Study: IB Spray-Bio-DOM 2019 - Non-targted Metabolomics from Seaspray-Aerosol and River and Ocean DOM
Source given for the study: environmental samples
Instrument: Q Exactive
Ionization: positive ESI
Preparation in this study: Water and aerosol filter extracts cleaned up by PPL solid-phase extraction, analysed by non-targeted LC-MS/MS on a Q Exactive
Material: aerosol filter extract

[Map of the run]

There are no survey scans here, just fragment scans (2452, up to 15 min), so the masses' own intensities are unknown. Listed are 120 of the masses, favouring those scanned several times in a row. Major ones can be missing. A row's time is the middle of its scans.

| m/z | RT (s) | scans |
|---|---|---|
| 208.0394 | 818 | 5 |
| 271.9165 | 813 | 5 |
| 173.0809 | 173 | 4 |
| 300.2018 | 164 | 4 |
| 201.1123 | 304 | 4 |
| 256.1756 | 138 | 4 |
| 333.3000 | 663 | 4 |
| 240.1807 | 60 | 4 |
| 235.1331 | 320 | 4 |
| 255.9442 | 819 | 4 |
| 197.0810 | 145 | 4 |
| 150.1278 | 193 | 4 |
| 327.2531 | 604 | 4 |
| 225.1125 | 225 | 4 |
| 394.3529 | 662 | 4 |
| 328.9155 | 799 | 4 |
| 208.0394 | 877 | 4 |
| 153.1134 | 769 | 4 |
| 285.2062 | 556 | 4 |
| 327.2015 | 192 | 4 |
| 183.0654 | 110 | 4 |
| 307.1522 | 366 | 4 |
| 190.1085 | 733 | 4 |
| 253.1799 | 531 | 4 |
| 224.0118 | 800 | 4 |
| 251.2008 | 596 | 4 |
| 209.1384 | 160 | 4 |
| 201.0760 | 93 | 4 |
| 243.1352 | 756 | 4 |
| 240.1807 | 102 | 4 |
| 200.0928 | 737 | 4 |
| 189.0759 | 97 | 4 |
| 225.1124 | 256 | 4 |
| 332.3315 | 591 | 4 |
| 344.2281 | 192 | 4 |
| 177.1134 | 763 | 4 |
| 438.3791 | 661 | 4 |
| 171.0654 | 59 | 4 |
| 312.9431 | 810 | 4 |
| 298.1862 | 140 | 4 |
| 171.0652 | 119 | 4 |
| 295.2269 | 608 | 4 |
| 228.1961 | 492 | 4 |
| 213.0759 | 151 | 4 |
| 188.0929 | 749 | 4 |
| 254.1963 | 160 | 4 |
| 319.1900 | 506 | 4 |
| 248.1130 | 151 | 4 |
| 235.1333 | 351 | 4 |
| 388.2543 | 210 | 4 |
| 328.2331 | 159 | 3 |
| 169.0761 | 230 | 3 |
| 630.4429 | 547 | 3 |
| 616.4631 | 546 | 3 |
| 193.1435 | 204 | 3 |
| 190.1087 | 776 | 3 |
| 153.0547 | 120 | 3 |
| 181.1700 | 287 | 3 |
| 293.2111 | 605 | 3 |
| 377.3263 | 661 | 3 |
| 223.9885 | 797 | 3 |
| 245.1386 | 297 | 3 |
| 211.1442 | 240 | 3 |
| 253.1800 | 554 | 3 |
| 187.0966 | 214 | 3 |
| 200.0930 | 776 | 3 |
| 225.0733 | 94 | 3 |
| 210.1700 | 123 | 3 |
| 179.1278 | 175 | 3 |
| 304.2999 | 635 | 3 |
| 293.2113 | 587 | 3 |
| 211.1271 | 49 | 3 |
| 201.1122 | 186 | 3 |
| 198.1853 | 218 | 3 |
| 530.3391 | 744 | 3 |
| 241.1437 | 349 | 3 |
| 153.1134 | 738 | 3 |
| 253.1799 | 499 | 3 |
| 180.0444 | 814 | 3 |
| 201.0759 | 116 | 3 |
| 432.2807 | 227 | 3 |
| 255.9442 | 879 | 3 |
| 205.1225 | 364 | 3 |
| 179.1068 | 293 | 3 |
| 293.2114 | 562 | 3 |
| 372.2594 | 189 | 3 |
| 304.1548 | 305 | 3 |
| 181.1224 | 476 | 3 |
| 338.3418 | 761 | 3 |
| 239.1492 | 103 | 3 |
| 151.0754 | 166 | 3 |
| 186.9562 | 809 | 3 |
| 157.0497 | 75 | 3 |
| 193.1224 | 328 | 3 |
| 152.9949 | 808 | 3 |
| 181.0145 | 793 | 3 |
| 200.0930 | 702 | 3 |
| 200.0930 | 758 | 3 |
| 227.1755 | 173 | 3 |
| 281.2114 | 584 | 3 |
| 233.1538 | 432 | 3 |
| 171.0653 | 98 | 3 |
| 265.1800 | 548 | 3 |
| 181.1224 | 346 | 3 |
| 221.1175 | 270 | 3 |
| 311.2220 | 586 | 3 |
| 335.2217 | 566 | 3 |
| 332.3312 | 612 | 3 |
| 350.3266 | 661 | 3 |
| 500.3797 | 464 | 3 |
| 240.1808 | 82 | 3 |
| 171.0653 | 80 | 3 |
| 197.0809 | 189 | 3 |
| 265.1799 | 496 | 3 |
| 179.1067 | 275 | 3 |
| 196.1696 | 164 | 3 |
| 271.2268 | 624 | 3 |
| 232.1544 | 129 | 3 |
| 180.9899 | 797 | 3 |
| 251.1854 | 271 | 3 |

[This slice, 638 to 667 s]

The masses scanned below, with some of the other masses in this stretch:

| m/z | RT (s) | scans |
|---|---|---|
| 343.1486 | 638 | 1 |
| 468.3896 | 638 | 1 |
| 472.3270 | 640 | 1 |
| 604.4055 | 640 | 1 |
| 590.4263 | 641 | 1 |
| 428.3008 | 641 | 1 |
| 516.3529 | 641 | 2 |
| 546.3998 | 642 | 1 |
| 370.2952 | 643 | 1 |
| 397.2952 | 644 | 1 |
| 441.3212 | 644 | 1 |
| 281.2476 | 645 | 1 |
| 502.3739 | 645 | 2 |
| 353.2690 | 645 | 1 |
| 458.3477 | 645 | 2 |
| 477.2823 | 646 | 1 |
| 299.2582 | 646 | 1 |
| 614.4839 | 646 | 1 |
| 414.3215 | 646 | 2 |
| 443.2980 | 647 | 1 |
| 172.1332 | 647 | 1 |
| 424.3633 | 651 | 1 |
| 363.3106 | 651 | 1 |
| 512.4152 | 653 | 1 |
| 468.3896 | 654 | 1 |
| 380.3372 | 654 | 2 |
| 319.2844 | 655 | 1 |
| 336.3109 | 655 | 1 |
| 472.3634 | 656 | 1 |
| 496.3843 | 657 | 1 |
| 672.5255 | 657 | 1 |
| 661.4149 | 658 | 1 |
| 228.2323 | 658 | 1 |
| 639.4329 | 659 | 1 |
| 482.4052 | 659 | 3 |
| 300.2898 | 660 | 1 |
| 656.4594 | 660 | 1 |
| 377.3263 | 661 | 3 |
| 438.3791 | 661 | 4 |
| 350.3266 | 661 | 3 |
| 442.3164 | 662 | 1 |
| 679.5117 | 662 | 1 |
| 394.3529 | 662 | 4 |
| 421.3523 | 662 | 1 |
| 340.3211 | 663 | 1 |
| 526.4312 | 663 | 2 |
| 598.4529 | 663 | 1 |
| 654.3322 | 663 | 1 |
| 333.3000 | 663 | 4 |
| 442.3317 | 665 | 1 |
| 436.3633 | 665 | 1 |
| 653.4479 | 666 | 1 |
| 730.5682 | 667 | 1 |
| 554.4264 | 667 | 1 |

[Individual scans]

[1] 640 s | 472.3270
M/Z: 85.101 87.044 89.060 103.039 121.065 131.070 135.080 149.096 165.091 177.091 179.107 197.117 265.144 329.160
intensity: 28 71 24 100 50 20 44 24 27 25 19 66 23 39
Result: Tentatively CCCCCCCCCc1ccc(OCCOCCOCCOCCOCC(=O)O)cc1 or a related isomer (C25H42O7, [M+NH4]+).
Assigned peaks: 329.160 C16H25O7+; 197.117 C11H17O3+; 179.107 C11H15O2+; 177.091 C11H13O2+; 165.091 C10H13O2+; 149.096 C10H13O+; 131.070 C6H11O3+; 121.065 C8H9O+; 103.039 C4H7O3+; 87.044 C4H7O2+; 85.101 C6H13+
Structure candidates for C25H42O7 [M+NH4]+, most likely first: 0.21 CCCCCCCCCc1ccc(OCCOCCOCCOCCOCC(=O)O)cc1; 0.09 CCC(C)CCC(CC)c1ccc(OCCOCCOCCOCCOCC(=O)O)cc1; 0.05 CCCCCCC(C)(C)c1ccc(OCCOCCOCCOCCOCC(=O)O)cc1 (in silico); 0.65 something else

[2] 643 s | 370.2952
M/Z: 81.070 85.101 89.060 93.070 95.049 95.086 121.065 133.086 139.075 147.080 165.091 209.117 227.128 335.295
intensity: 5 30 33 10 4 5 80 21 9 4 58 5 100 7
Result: C21H40NO4+; most likely C21H36O4 as [M+NH4]+. No structure assigned. Likely class: Phenol ethers.
Assigned peaks: 227.128 C12H19O4+; 165.091 C10H13O2+; 147.080 C10H11O+; 139.075 C8H11O2+; 121.065 C8H9O+; 95.086 C7H11+; 95.049 C6H7O+; 93.070 C7H9+; 85.101 C6H13+; 81.070 C6H9+
Structure candidates for C21H36O4 [M+NH4]+, most likely first: 0.29 CCCCCCC(C)(C)c1ccc(OCCOCCOCCO)cc1; 0.71 something else

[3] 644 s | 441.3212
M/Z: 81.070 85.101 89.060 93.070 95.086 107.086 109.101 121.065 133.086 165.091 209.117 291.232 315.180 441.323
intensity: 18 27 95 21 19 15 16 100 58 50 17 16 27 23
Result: The ion is C25H45O6+.
Assigned peaks: 441.323 precursor; 315.180 C16H27O6+; 291.232 C19H31O2+; 209.117 C12H17O3+; 165.091 C10H13O2+; 121.065 C8H9O+; 109.101 C8H13+; 107.086 C8H11+; 95.086 C7H11+; 93.070 C7H9+; 85.101 C6H13+; 81.070 C6H9+

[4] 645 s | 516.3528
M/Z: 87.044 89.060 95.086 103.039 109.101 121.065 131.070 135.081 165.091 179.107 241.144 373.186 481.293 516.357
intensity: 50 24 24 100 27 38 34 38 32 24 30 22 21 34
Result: C27H50NO8+; most likely C27H46O8 as [M+NH4]+. No structure assigned.
Assigned peaks: 516.357 precursor; 373.186 C18H29O8+; 241.144 C13H21O4+; 179.107 C11H15O2+; 165.091 C10H13O2+; 131.070 C6H11O3+; 121.065 C8H9O+; 109.101 C8H13+; 103.039 C4H7O3+; 95.086 C7H11+; 87.044 C4H7O2+
Structure candidates for C27H46O8 [M+NH4]+, most likely first: 0.12 CCCCCCCCCc1ccc(OCCOCCOCCOCCOCCOCC(=O)O)cc1; 0.88 something else

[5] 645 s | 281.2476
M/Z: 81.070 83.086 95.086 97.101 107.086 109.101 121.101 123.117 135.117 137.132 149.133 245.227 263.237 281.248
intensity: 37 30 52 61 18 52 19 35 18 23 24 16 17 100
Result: The ion is C18H33O2+.
Assigned peaks: 281.248 precursor; 263.237 C18H31O+ loss of H2O; 245.227 C18H29+ loss of 2 H2O; 149.133 C11H17+; 137.132 C10H17+; 135.117 C10H15+; 123.117 C9H15+; 109.101 C8H13+; 107.086 C8H11+; 97.101 C7H13+; 95.086 C7H11+; 83.086 C6H11+; 81.070 C6H9+

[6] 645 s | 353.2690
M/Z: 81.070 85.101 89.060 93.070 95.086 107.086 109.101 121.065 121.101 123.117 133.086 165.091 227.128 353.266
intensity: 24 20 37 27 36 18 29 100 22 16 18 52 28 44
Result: Appears at about the same time as scan 2, and the two masses fit one molecule, C21H36O4, as [M+NH4]+ there and [M+H]+ here. That would make the ion C21H37O4+.
Assigned peaks: 353.266 precursor; 227.128 C12H19O4+; 165.091 C10H13O2+; 123.117 C9H15+; 121.065 C8H9O+; 109.101 C8H13+; 107.086 C8H11+; 95.086 C7H11+; 93.070 C7H9+; 85.101 C6H13+; 81.070 C6H9+
Structure candidates for C21H36O4 [M+H]+, most likely first: 0.20 2-[2-[2-(4-nonylphenoxy)ethoxy]ethoxy]ethanol, CCCCCCCCCc1ccc(OCCOCCOCCO)cc1; 0.80 something else

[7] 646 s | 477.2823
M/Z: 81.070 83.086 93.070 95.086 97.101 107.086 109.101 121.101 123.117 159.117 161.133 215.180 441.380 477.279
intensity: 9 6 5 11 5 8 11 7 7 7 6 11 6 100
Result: Formula candidates: C29H35F2N4+, score 0.76; C31H41O2S+, score 0.08. The first would be C29H34F2N4 as [M+H]+. Under C29H35F2N4+: assigned product ions: 215.180 C16H23+, 161.133 C12H17+, 159.117 C12H15+, 123.117 C9H15+, 109.101 C8H13+, 107.086 C8H11+, 97.101 C7H13+, 95.086 C7H11+, 93.070 C7H9+, 83.086 C6H11+, 81.070 C6H9+. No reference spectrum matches.

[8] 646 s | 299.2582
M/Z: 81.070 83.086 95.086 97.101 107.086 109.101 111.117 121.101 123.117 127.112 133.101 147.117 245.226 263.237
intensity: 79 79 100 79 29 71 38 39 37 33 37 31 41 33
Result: The ion is C18H35O3+.
Assigned peaks: 263.237 C18H31O+ loss of 2 H2O; 245.226 C18H29+ loss of 3 H2O; 147.117 C11H15+; 127.112 C8H15O+; 123.117 C9H15+; 111.117 C8H15+; 109.101 C8H13+; 107.086 C8H11+; 97.101 C7H13+; 95.086 C7H11+; 83.086 C6H11+; 81.070 C6H9+

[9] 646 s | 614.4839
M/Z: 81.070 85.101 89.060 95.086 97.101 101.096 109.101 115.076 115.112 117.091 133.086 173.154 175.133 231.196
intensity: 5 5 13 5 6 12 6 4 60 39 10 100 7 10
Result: C31H68NO10+; most likely C31H64O10 as [M+NH4]+. No structure assigned. Likely class: Organooxygen compounds.
Assigned peaks: 231.196 C13H27O3+; 175.133 C9H19O3+; 173.154 C10H21O2+; 117.091 C6H13O2+; 115.112 C7H15O+; 115.076 C6H11O2+; 109.101 C8H13+; 101.096 C6H13O+; 97.101 C7H13+; 95.086 C7H11+; 89.060 C4H9O2+; 85.101 C6H13+; 81.070 C6H9+
Structure candidates for C31H64O10 [M+NH4]+, most likely first: 0.43 CCCCOCC(C)OCC(C)OCC(C)OCC(C)OCC(C)OCC(C)OCC(C)OCC(C)OCC(C)O; 0.14 CCCCOC(C)COC(C)COC(C)COC(C)COC(C)COC(C)COC(C)COC(C)COC(C)CO; 0.43 something else

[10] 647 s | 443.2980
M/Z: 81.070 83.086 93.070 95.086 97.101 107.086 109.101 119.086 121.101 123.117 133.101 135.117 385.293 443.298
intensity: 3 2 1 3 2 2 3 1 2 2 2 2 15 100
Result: C22H44NaO7+; most likely C22H44O7 as [M+Na]+. No structure assigned. Another ion of the same compound would help confirm this.
Assigned peaks: 443.298 precursor; 385.293 C20H42NaO5+ loss of C2H2O2; 135.117 C10H15+; 123.117 C9H15+; 119.086 C9H11+; 109.101 C8H13+; 107.086 C8H11+; 97.101 C7H13+; 95.086 C7H11+; 93.070 C7H9+; 83.086 C6H11+; 81.070 C6H9+

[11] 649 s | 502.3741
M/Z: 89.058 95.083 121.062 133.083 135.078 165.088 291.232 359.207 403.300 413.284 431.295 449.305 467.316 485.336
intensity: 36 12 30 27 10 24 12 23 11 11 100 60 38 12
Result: The ion is C27H52NO7+. A better scan would help confirm this. Some main peaks are unassigned, so the spectrum may be mixed.

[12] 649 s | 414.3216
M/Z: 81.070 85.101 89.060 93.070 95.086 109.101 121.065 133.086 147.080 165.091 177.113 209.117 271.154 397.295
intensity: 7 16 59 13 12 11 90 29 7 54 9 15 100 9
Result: C23H44NO5+; most likely C23H40O5 as [M+NH4]+. No structure assigned.
Assigned peaks: 397.295 C23H41O5+ loss of NH3; 271.154 C14H23O5+; 209.117 C12H17O3+; 165.091 C10H13O2+; 147.080 C10H11O+; 121.065 C8H9O+; 109.101 C8H13+; 95.086 C7H11+; 93.070 C7H9+; 85.101 C6H13+; 81.070 C6H9+

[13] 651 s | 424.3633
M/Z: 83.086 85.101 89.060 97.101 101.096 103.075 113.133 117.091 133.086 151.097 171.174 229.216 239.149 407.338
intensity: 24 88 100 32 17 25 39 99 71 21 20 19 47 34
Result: C22H50NO6+; most likely C22H46O6 as [M+NH4]+. No structure assigned. Likely class: Organooxygen compounds.
Assigned peaks: 407.338 C22H47O6+ loss of NH3; 239.149 C10H23O6+; 229.216 C14H29O2+; 171.174 C11H23O+; 151.097 C6H15O4+; 117.091 C6H13O2+; 113.133 C8H17+; 103.075 C5H11O2+; 101.096 C6H13O+; 97.101 C7H13+; 85.101 C6H13+; 83.086 C6H11+
Structure candidates for C22H46O6 [M+NH4]+, most likely first: 0.17 CCCCCCCCCCOCC(C)OCC(C)OCCOCCOCCO (in silico); 0.83 something else

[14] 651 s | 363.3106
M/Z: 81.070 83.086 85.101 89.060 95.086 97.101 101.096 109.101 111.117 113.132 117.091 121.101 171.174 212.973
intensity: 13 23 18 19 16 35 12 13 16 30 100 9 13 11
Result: C20H43O5+; most likely C20H42O5 as [M+H]+. No structure assigned.
Assigned peaks: 171.174 C11H23O+; 117.091 C6H13O2+; 113.132 C8H17+; 111.117 C8H15+; 109.101 C8H13+; 101.096 C6H13O+; 97.101 C7H13+; 95.086 C7H11+; 85.101 C6H13+; 83.086 C6H11+; 81.070 C6H9+
Structure candidates for C20H42O5 [M+H]+, most likely first: 0.10 CCCCCCCCOCC(C)OCC(C)OCC(C)OCC(C)O; 0.90 something else

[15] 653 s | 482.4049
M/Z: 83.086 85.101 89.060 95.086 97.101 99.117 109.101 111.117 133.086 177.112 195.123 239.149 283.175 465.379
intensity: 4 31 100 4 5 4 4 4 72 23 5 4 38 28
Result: C25H56NO7+; most likely C25H52O7 as [M+NH4]+. No structure assigned. Likely class: Organooxygen compounds.
Assigned peaks: 465.379 C25H53O7+ loss of NH3; 283.175 C12H27O7+; 195.123 C8H19O5+; 111.117 C8H15+; 109.101 C8H13+; 97.101 C7H13+; 95.086 C7H11+; 85.101 C6H13+

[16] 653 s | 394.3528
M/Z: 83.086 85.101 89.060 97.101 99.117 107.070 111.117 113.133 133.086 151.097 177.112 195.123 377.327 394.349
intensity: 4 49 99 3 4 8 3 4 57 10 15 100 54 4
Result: C21H48NO5+; most likely C21H44O5 as [M+NH4]+. No structure assigned. Likely class: Organooxygen compounds.
Assigned peaks: 394.349 precursor; 377.327 C21H45O5+ loss of NH3; 195.123 C8H19O5+; 151.097 C6H15O4+; 107.070 C4H11O3+; 99.117 C7H15+; 85.101 C6H13+
Structure candidates for C21H44O5 [M+NH4]+, most likely first: 0.39 2-[2-[2-(2-tridecoxyethoxy)ethoxy]ethoxy]ethanol, CCCCCCCCCCCCCOCCOCCOCCOCCO; 0.11 2-[2-[2-[2-(11-methyldodecoxy)ethoxy]ethoxy]ethoxy]ethanol, CC(C)CCCCCCCCCCOCCOCCOCCOCCO; 0.03 CCCCCCCCCC(C)CCOCCOCCOCCOCCO (in silico); 0.47 something else

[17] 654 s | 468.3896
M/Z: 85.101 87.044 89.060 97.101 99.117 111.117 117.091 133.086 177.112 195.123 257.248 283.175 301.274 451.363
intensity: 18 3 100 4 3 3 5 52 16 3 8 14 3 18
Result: C24H54NO7+; most likely C24H50O7 as [M+NH4]+. No structure assigned.
Assigned peaks: 451.363 C24H51O7+ loss of NH3; 283.175 C12H27O7+; 257.248 C16H33O2+; 117.091 C6H13O2+; 97.101 C7H13+; 85.101 C6H13+
Structure candidates for C24H50O7 [M+NH4]+, most likely first: 0.38 Hexaethylene glycol monododecyl ether, CCCCCCCCCCCCOCCOCCOCCOCCOCCOCCO; 0.05 CCCCCCCCCCC(C)OCCOCCOCCOCCOCCOCCO (in silico); 0.57 something else

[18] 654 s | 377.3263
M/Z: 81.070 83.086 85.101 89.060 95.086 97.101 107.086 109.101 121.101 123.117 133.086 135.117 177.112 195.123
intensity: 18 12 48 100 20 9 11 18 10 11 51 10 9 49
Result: Appears at about the same time as scan 16, and together they fit one molecule, C21H44O5, as [M+NH4]+ there and [M+H]+ here. Tentatively 2-[2-[2-(2-tridecoxyethoxy)ethoxy]ethoxy]ethanol, CCCCCCCCCCCCCOCCOCCOCCOCCO or a related isomer (C21H44O5, [M+H]+). Likely class: Organooxygen compounds.
Assigned peaks: 195.123 C8H19O5+; 135.117 C10H15+; 123.117 C9H15+; 109.101 C8H13+; 107.086 C8H11+; 97.101 C7H13+; 95.086 C7H11+; 85.101 C6H13+; 83.086 C6H11+; 81.070 C6H9+

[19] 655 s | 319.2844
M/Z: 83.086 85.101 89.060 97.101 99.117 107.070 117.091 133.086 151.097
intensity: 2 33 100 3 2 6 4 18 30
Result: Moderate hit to Triethylene Glycol Monododecyl Ether, CCCCCCCCCCCCOCCOCCOCCO; C18H38O4 as [M+H]+. The formula is firmer than the structure. Chain isomers are possible.
Assigned peaks: 151.097 C6H15O4+; 107.070 C4H11O3+; 99.117 C7H15+; 97.101 C7H13+; 85.101 C6H13+

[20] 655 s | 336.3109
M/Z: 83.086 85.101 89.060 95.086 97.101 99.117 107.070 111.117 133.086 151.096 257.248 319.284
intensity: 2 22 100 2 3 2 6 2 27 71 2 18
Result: Elutes with scan 19, and the two masses fit one molecule, C18H38O4, as [M+H]+ there and [M+NH4]+ here. [M+NH4]+ of C18H38O4; probably Triethylene Glycol Monododecyl Ether, CCCCCCCCCCCCOCCOCCOCCO or a near isomer. Likely class: Organooxygen compounds.
Assigned peaks: 319.284 C18H39O4+ loss of NH3; 151.096 C6H15O4+; 107.070 C4H11O3+; 85.101 C6H13+

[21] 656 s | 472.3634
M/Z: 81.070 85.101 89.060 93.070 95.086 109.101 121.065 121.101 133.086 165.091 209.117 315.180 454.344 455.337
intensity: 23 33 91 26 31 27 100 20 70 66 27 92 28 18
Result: The ion is C26H50NO6+. Likely class: Benzene and substituted derivatives.
Assigned peaks: 455.337 C26H47O6+ loss of NH3; 315.180 C16H27O6+; 209.117 C12H17O3+; 165.091 C10H13O2+; 121.065 C8H9O+; 109.101 C8H13+; 95.086 C7H11+; 93.070 C7H9+; 85.101 C6H13+; 81.070 C6H9+

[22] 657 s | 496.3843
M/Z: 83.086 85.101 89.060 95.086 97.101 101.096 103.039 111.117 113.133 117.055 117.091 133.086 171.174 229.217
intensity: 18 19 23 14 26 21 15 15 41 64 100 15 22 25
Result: C25H54NO8+; most likely C25H50O8 as [M+NH4]+. No structure assigned.
Assigned peaks: 229.217 C14H29O2+; 171.174 C11H23O+; 117.091 C6H13O2+; 117.055 C5H9O3+; 113.133 C8H17+; 111.117 C8H15+; 103.039 C4H7O3+; 101.096 C6H13O+; 97.101 C7H13+; 95.086 C7H11+; 89.060 C4H9O2+; 85.101 C6H13+; 83.086 C6H11+

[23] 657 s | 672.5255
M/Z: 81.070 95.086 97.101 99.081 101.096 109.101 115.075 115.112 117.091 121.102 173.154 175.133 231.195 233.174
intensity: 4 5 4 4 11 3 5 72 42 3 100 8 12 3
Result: C34H74NO11+; most likely C34H70O11 as [M+NH4]+. No structure assigned.
Assigned peaks: 231.195 C13H27O3+; 175.133 C9H19O3+; 173.154 C10H21O2+; 117.091 C6H13O2+; 115.112 C7H15O+; 115.075 C6H11O2+; 101.096 C6H13O+; 97.101 C7H13+; 95.086 C7H11+
Structure candidates for C34H70O11 [M+NH4]+, most likely first: 0.15 CCCCOC(C)COC(C)COC(C)COC(C)COC(C)COC(C)COC(C)COC(C)COC(C)COC(C)CO; 0.12 CCCCOCC(C)OCC(C)OCC(C)OCC(C)OCC(C)OCC(C)OCC(C)OCC(C)OCC(C)OCC(C)O (in silico); 0.73 something else

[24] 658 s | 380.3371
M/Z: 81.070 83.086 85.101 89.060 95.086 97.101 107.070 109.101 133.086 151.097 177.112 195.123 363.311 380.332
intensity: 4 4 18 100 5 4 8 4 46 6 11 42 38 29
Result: Appears at about the same time as scan 14, and the two masses fit one molecule, C20H42O5, as [M+H]+ there and [M+NH4]+ here. [M+NH4]+ of C20H42O5; probably 3,6,9,12-Tetraoxatetracosan-1-ol, CCCCCCCCCCCCOCCOCCOCCOCCO or a near isomer.
Assigned peaks: 363.311 C20H43O5+ loss of NH3; 195.123 C8H19O5+; 151.097 C6H15O4+; 109.101 C8H13+; 107.070 C4H11O3+; 97.101 C7H13+; 95.086 C7H11+; 85.101 C6H13+; 81.070 C6H9+

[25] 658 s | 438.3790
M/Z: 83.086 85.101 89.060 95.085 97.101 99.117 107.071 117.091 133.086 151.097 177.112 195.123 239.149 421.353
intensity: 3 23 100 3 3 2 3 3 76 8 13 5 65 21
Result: C23H52NO6+; most likely C23H48O6 as [M+NH4]+. No structure assigned. Likely class: Organooxygen compounds.
Assigned peaks: 421.353 C23H49O6+ loss of NH3; 239.149 C10H23O6+; 195.123 C8H19O5+; 151.097 C6H15O4+; 85.101 C6H13+

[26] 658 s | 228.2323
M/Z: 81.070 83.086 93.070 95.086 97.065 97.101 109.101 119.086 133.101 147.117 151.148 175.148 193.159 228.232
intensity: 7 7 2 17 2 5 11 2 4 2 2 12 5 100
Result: The ion is C14H30NO+.
Assigned peaks: 228.232 precursor; 151.148 C11H19+; 109.101 C8H13+; 97.101 C7H13+; 97.065 C6H9O+; 95.086 C7H11+; 93.070 C7H9+; 83.086 C6H11+; 81.070 C6H9+

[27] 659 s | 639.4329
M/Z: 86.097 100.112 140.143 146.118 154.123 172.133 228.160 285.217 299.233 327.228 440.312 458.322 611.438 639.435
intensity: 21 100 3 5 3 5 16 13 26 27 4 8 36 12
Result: C33H59N4O8+; most likely C33H58N4O8 as [M+H]+. No structure assigned. Likely class: Peptidomimetics.
Assigned peaks: 639.435 precursor; 611.438 C32H59N4O7+ loss of CO; 458.322 C23H44N3O6+; 440.312 C23H42N3O5+; 327.228 C17H31N2O4+; 299.233 C16H31N2O3+; 285.217 C15H29N2O3+; 228.160 C12H22NO3+; 172.133 C9H18NO2+; 146.118 C7H16NO2+; 100.112 C6H14N+; 86.097 C5H12N+

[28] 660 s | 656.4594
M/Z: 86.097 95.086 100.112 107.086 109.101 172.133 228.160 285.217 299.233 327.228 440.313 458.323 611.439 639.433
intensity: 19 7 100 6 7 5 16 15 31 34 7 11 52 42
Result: Comes out with scan 27, and together they fit one molecule, C33H58N4O8, as [M+H]+ there and [M+NH4]+ here. So this ion is probably C33H62N5O8+.
Assigned peaks: 639.433 C33H59N4O8+ loss of NH3; 611.439 C32H59N4O7+ loss of CH3NO; 458.323 C23H44N3O6+; 440.313 C23H42N3O5+; 327.228 C17H31N2O4+; 299.233 C16H31N2O3+; 285.217 C15H29N2O3+; 228.160 C12H22NO3+; 172.133 C9H18NO2+; 109.101 C8H13+; 107.086 C8H11+; 100.112 C6H14N+; 95.086 C7H11+; 86.097 C5H12N+
Structure candidates for C33H58N4O8 [M+NH4]+, most likely first: 0.16 CC(C)CC1NC(=O)C(C(C)C)NC(=O)CC(C)COC(=O)C(CC(C)C)N(C)C(=O)C(C(C)C)NC(=O)C(C(C)C)OC1=O; 0.07 Sporidesmolide-I, CC(C)CC1N=C(O)C(C(C)C)N=C(O)C(C(C)C)OC(=O)C(CC(C)C)N(C)C(=O)C(C(C)C)N=C(O)C(C(C)C)OC1=O; 0.77 something else

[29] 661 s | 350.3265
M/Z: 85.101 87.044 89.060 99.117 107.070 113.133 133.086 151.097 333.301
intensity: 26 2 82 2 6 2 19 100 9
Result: Tentatively 2-[2-(2-tridecoxyethoxy)ethoxy]ethanol, CCCCCCCCCCCCCOCCOCCOCCO or a related isomer (C19H40O4, [M+NH4]+). Likely class: Organooxygen compounds.
Assigned peaks: 333.301 C19H41O4+ loss of NH3; 151.097 C6H15O4+; 107.070 C4H11O3+; 85.101 C6H13+

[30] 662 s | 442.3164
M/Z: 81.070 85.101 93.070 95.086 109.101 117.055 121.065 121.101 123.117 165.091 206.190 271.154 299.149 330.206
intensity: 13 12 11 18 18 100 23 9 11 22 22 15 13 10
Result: The ion is C24H44NO6+.
Assigned peaks: 299.149 C15H23O6+; 271.154 C14H23O5+; 206.190 C14H24N+; 165.091 C10H13O2+; 123.117 C9H15+; 121.065 C8H9O+; 117.055 C5H9O3+; 109.101 C8H13+; 95.086 C7H11+; 93.070 C7H9+; 85.101 C6H13+; 81.070 C6H9+

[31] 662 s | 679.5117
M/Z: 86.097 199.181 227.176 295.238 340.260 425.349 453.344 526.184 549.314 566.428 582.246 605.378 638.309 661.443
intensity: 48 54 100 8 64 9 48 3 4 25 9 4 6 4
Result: The ion is C36H67N6O6+. Likely class: Carboxylic acids and derivatives.
Assigned peaks: 566.428 C30H56N5O5+; 453.344 C24H45N4O4+; 425.349 C23H45N4O3+; 340.260 C18H34N3O3+; 295.238 C17H31N2O2+; 227.176 C12H23N2O2+; 199.181 C11H23N2O+; 86.097 C5H12N+

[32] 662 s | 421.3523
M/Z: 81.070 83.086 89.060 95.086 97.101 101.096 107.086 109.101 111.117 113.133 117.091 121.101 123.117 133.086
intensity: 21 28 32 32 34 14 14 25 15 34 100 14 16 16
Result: Elutes with scan 25, and the two masses fit one molecule, C23H48O6, as [M+NH4]+ there and [M+H]+ here. The ion is then C23H49O6+.
Assigned peaks: 123.117 C9H15+; 117.091 C6H13O2+; 113.133 C8H17+; 111.117 C8H15+; 109.101 C8H13+; 107.086 C8H11+; 101.096 C6H13O+; 97.101 C7H13+; 95.086 C7H11+; 83.086 C6H11+; 81.070 C6H9+
Structure candidates for C23H48O6 [M+H]+, most likely first: 0.09 CCCCCCCCOC(C)COC(C)COC(C)COC(C)COC(C)CO; 0.09 CCCCCCCCOCC(C)OCC(C)OCC(C)OCC(C)OCC(C)O (in silico); 0.03 CCCCC(CC)COC(C)COC(C)COC(C)COC(C)COC(C)CO; 0.79 something else

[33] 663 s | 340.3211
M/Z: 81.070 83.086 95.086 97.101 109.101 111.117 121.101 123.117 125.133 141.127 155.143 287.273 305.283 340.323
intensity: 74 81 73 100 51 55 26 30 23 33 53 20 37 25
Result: The ion is C21H42NO2+.
Assigned peaks: 340.323 precursor; 305.283 C21H37O+ loss of H2O + NH3; 287.273 C21H35+ loss of 2 H2O + NH3; 155.143 C10H19O+; 141.127 C9H17O+; 125.133 C9H17+; 123.117 C9H15+; 111.117 C8H15+; 109.101 C8H13+; 97.101 C7H13+; 95.086 C7H11+; 83.086 C6H11+; 81.070 C6H9+

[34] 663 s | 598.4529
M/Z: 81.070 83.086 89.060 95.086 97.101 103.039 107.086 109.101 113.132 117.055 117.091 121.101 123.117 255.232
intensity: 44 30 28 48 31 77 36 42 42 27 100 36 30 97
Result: C30H64NO10+; most likely C30H60O10 as [M+NH4]+. No structure assigned.
Assigned peaks: 255.232 C16H31O2+; 123.117 C9H15+; 117.091 C6H13O2+; 117.055 C5H9O3+; 113.132 C8H17+; 109.101 C8H13+; 107.086 C8H11+; 103.039 C4H7O3+; 97.101 C7H13+; 95.086 C7H11+; 89.060 C4H9O2+; 83.086 C6H11+; 81.070 C6H9+

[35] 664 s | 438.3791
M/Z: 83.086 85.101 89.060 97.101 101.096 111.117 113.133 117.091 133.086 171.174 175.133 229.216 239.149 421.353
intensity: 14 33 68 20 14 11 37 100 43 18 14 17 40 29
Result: Tentatively 2-[2-[2-[2-(2-tridecoxyethoxy)ethoxy]ethoxy]ethoxy]ethanol, CCCCCCCCCCCCCOCCOCCOCCOCCOCCO or a related isomer (C23H48O6, [M+NH4]+). Likely class: Organooxygen compounds.
Assigned peaks: 421.353 C23H49O6+ loss of NH3; 239.149 C10H23O6+; 229.216 C14H29O2+; 175.133 C9H19O3+; 171.174 C11H23O+; 117.091 C6H13O2+; 113.133 C8H17+; 111.117 C8H15+; 101.096 C6H13O+; 97.101 C7H13+; 85.101 C6H13+; 83.086 C6H11+
Structure candidates for C23H48O6 [M+NH4]+, most likely first: 0.29 2-[2-[2-[2-(2-tridecoxyethoxy)ethoxy]ethoxy]ethoxy]ethanol, CCCCCCCCCCCCCOCCOCCOCCOCCOCCO; 0.71 something else

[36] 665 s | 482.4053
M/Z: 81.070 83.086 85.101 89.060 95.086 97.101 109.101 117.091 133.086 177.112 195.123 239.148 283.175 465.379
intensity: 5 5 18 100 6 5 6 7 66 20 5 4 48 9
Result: C25H56NO7+; most likely C25H52O7 as [M+NH4]+. No structure assigned.
Assigned peaks: 465.379 C25H53O7+ loss of NH3; 283.175 C12H27O7+; 239.148 C10H23O6+; 195.123 C8H19O5+; 117.091 C6H13O2+; 109.101 C8H13+; 97.101 C7H13+; 95.086 C7H11+; 85.101 C6H13+; 83.086 C6H11+; 81.070 C6H9+
Structure candidates for C25H52O7 [M+NH4]+, most likely first: 0.13 CCCCCCCCCCCCCOCCOCCOCCOCCOCCOCCO; 0.07 CCCCCCCCCCCC(C)OCCOCCOCCOCCOCCOCCO (in silico); 0.80 something else

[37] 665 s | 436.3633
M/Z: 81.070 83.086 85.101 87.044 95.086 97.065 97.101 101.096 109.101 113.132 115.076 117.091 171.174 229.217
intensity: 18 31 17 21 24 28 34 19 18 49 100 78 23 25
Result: C23H50NO6+; most likely C23H46O6 as [M+NH4]+. No structure assigned.
Assigned peaks: 229.217 C14H29O2+; 171.174 C11H23O+; 117.091 C6H13O2+; 115.076 C6H11O2+; 113.132 C8H17+; 109.101 C8H13+; 101.096 C6H13O+; 97.101 C7H13+; 97.065 C6H9O+; 95.086 C7H11+; 87.044 C4H7O2+; 85.101 C6H13+; 83.086 C6H11+; 81.070 C6H9+

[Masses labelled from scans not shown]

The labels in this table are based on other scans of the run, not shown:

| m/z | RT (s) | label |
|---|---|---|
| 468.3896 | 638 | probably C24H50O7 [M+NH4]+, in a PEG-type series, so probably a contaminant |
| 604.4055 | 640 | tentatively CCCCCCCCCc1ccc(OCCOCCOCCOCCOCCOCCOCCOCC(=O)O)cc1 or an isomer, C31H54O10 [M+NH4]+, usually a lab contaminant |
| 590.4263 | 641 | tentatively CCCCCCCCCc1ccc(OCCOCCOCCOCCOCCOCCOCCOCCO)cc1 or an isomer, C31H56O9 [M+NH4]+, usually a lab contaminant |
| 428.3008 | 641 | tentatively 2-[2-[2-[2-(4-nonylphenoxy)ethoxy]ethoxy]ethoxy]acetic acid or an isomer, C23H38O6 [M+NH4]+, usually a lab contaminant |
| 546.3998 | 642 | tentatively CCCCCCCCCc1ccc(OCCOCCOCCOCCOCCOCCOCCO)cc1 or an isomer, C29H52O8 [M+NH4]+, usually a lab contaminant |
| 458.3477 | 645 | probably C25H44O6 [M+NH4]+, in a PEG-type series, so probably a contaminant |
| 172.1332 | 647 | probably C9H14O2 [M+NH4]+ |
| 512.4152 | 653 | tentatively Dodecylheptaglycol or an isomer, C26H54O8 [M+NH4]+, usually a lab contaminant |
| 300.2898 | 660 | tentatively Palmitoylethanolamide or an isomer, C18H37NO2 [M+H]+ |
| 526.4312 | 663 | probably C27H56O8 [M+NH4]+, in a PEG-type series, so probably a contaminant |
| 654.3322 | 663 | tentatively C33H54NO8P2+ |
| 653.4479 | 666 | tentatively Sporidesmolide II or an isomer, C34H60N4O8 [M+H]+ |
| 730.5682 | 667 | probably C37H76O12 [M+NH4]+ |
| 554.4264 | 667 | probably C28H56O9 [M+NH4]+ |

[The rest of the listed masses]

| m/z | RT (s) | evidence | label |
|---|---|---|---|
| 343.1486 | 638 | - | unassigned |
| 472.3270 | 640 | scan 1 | tentatively CCCCCCCCCc1ccc(OCCOCCOCCOCCOCC(=O)O)cc1 or an isomer, C25H42O7 [M+NH4]+, usually a lab contaminant |
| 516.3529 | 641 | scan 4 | probably C27H46O8 [M+NH4]+, in a PEG-type series, so probably a contaminant |
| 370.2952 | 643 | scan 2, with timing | probably [M+NH4]+ of the molecule that gives 353.2690 (C21H36O4) |
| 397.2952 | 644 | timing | probably [M+H]+ of the molecule that gives 414.3215 (C23H40O5), in a PEG-type series, so probably a contaminant |
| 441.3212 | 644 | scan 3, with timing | probably [M+H]+ of the molecule that gives 458.3477 (C25H44O6), in a PEG-type series, so probably a contaminant |
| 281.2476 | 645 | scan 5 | C18H33O2+ |
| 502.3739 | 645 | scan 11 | probably C27H52NO7+ (the spectrum may be mixed), in a PEG-type series, so probably a contaminant |
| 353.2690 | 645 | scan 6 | probably C21H36O4 [M+H]+ |
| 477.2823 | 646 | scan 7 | unassigned |
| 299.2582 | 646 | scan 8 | C18H35O3+ |
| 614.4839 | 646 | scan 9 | probably C31H64O10 [M+NH4]+ |
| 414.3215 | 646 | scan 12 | probably C23H40O5 [M+NH4]+, in a PEG-type series, so probably a contaminant |
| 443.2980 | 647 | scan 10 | probably C22H44O7 [M+Na]+ |
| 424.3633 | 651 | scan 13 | probably C22H46O6 [M+NH4]+, in a PEG-type series, so probably a contaminant |
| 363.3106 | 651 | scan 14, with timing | probably [M+H]+ of the molecule that gives 380.3372 (likely 3,6,9,12-Tetraoxatetracosan-1-ol or an isomer), usually a lab contaminant |
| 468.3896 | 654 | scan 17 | probably C24H50O7 [M+NH4]+, in a PEG-type series, so probably a contaminant |
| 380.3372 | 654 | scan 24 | likely 3,6,9,12-Tetraoxatetracosan-1-ol or an isomer, C20H42O5 [M+NH4]+, usually a lab contaminant |
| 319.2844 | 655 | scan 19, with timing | probably [M+H]+ of the molecule that gives 336.3109 (likely Triethylene Glycol Monododecyl Ether or an isomer), usually a lab contaminant |
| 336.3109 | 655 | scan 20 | likely Triethylene Glycol Monododecyl Ether or an isomer, C18H38O4 [M+NH4]+, usually a lab contaminant |
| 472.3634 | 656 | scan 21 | C26H50NO6+ |
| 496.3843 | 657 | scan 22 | probably C25H50O8 [M+NH4]+ |
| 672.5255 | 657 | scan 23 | probably C34H70O11 [M+NH4]+ |
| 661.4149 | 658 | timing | probably [M+Na]+ of the molecule that gives 639.4329 (C33H58N4O8) |
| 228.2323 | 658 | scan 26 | C14H30NO+ |
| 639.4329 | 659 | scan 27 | probably C33H58N4O8 [M+H]+ |
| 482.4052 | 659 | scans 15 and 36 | probably C25H52O7 [M+NH4]+, in a PEG-type series, so probably a contaminant |
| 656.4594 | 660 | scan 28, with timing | probably [M+NH4]+ of the molecule that gives 639.4329 (C33H58N4O8) |
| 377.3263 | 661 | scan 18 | tentatively 2-[2-[2-(2-tridecoxyethoxy)ethoxy]ethoxy]ethanol or an isomer, C21H44O5 [M+H]+, usually a lab contaminant |
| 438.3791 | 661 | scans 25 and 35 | tentatively 2-[2-[2-[2-(2-tridecoxyethoxy)ethoxy]ethoxy]ethoxy]ethanol or an isomer, C23H48O6 [M+NH4]+, usually a lab contaminant |
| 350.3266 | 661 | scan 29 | tentatively 2-[2-(2-tridecoxyethoxy)ethoxy]ethanol or an isomer, C19H40O4 [M+NH4]+, usually a lab contaminant |
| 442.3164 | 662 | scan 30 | C24H44NO6+ |
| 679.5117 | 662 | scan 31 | C36H67N6O6+ |
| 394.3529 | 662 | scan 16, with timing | probably [M+NH4]+ of the molecule that gives 377.3263 (C21H44O5), usually a lab contaminant |
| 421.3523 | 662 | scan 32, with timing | probably [M+H]+ of the molecule that gives 438.3791 (C23H48O6), usually a lab contaminant |
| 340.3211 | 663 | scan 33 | C21H42NO2+ |
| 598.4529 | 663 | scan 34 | probably C30H60O10 [M+NH4]+ |
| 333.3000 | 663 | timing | probably [M+H]+ of the molecule that gives 350.3266 (tentatively 2-[2-(2-tridecoxyethoxy)ethoxy]ethanol or an isomer), usually a lab contaminant |
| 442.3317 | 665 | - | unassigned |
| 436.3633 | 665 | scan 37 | probably C23H46O6 [M+NH4]+ |

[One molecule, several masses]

- At 645 s, 2 masses probably come from one molecule, C21H36O4: 353.2690 [M+H]+ and 370.2952 [M+NH4]+.
- At 645 s, 2 masses probably come from one molecule, C25H44O6, in a PEG-type series, so probably a contaminant: 458.3477 [M+NH4]+ and 441.3212 [M+H]+.
- At 646 s, 2 masses probably come from one molecule, C23H40O5, in a PEG-type series, so probably a contaminant: 414.3215 [M+NH4]+ and 397.2952 [M+H]+.
- At 654 s, 2 masses probably come from one molecule, likely 3,6,9,12-Tetraoxatetracosan-1-ol or an isomer (C20H42O5), usually a lab contaminant: 380.3372 [M+NH4]+ and 363.3106 [M+H]+.
- At 655 s, 2 masses probably come from one molecule, likely Triethylene Glycol Monododecyl Ether or an isomer (C18H38O4), usually a lab contaminant: 336.3109 [M+NH4]+ and 319.2844 [M+H]+.
- At 659 s, 3 masses probably come from one molecule, C33H58N4O8: 639.4329 [M+H]+, 661.4149 [M+Na]+ and 656.4594 [M+NH4]+.
- At 661 s, 2 masses probably come from one molecule, tentatively 2-[2-[2-(2-tridecoxyethoxy)ethoxy]ethoxy]ethanol or an isomer (C21H44O5), usually a lab contaminant: 377.3263 [M+H]+ and 394.3529 [M+NH4]+.
- At 661 s, 2 masses probably come from one molecule, tentatively 2-[2-[2-[2-(2-tridecoxyethoxy)ethoxy]ethoxy]ethoxy]ethanol or an isomer (C23H48O6), usually a lab contaminant: 438.3791 [M+NH4]+ and 421.3523 [M+H]+.
- At 661 s, 2 masses probably come from one molecule, tentatively 2-[2-(2-tridecoxyethoxy)ethoxy]ethanol or an isomer (C19H40O4), usually a lab contaminant: 350.3266 [M+NH4]+ and 333.3000 [M+H]+.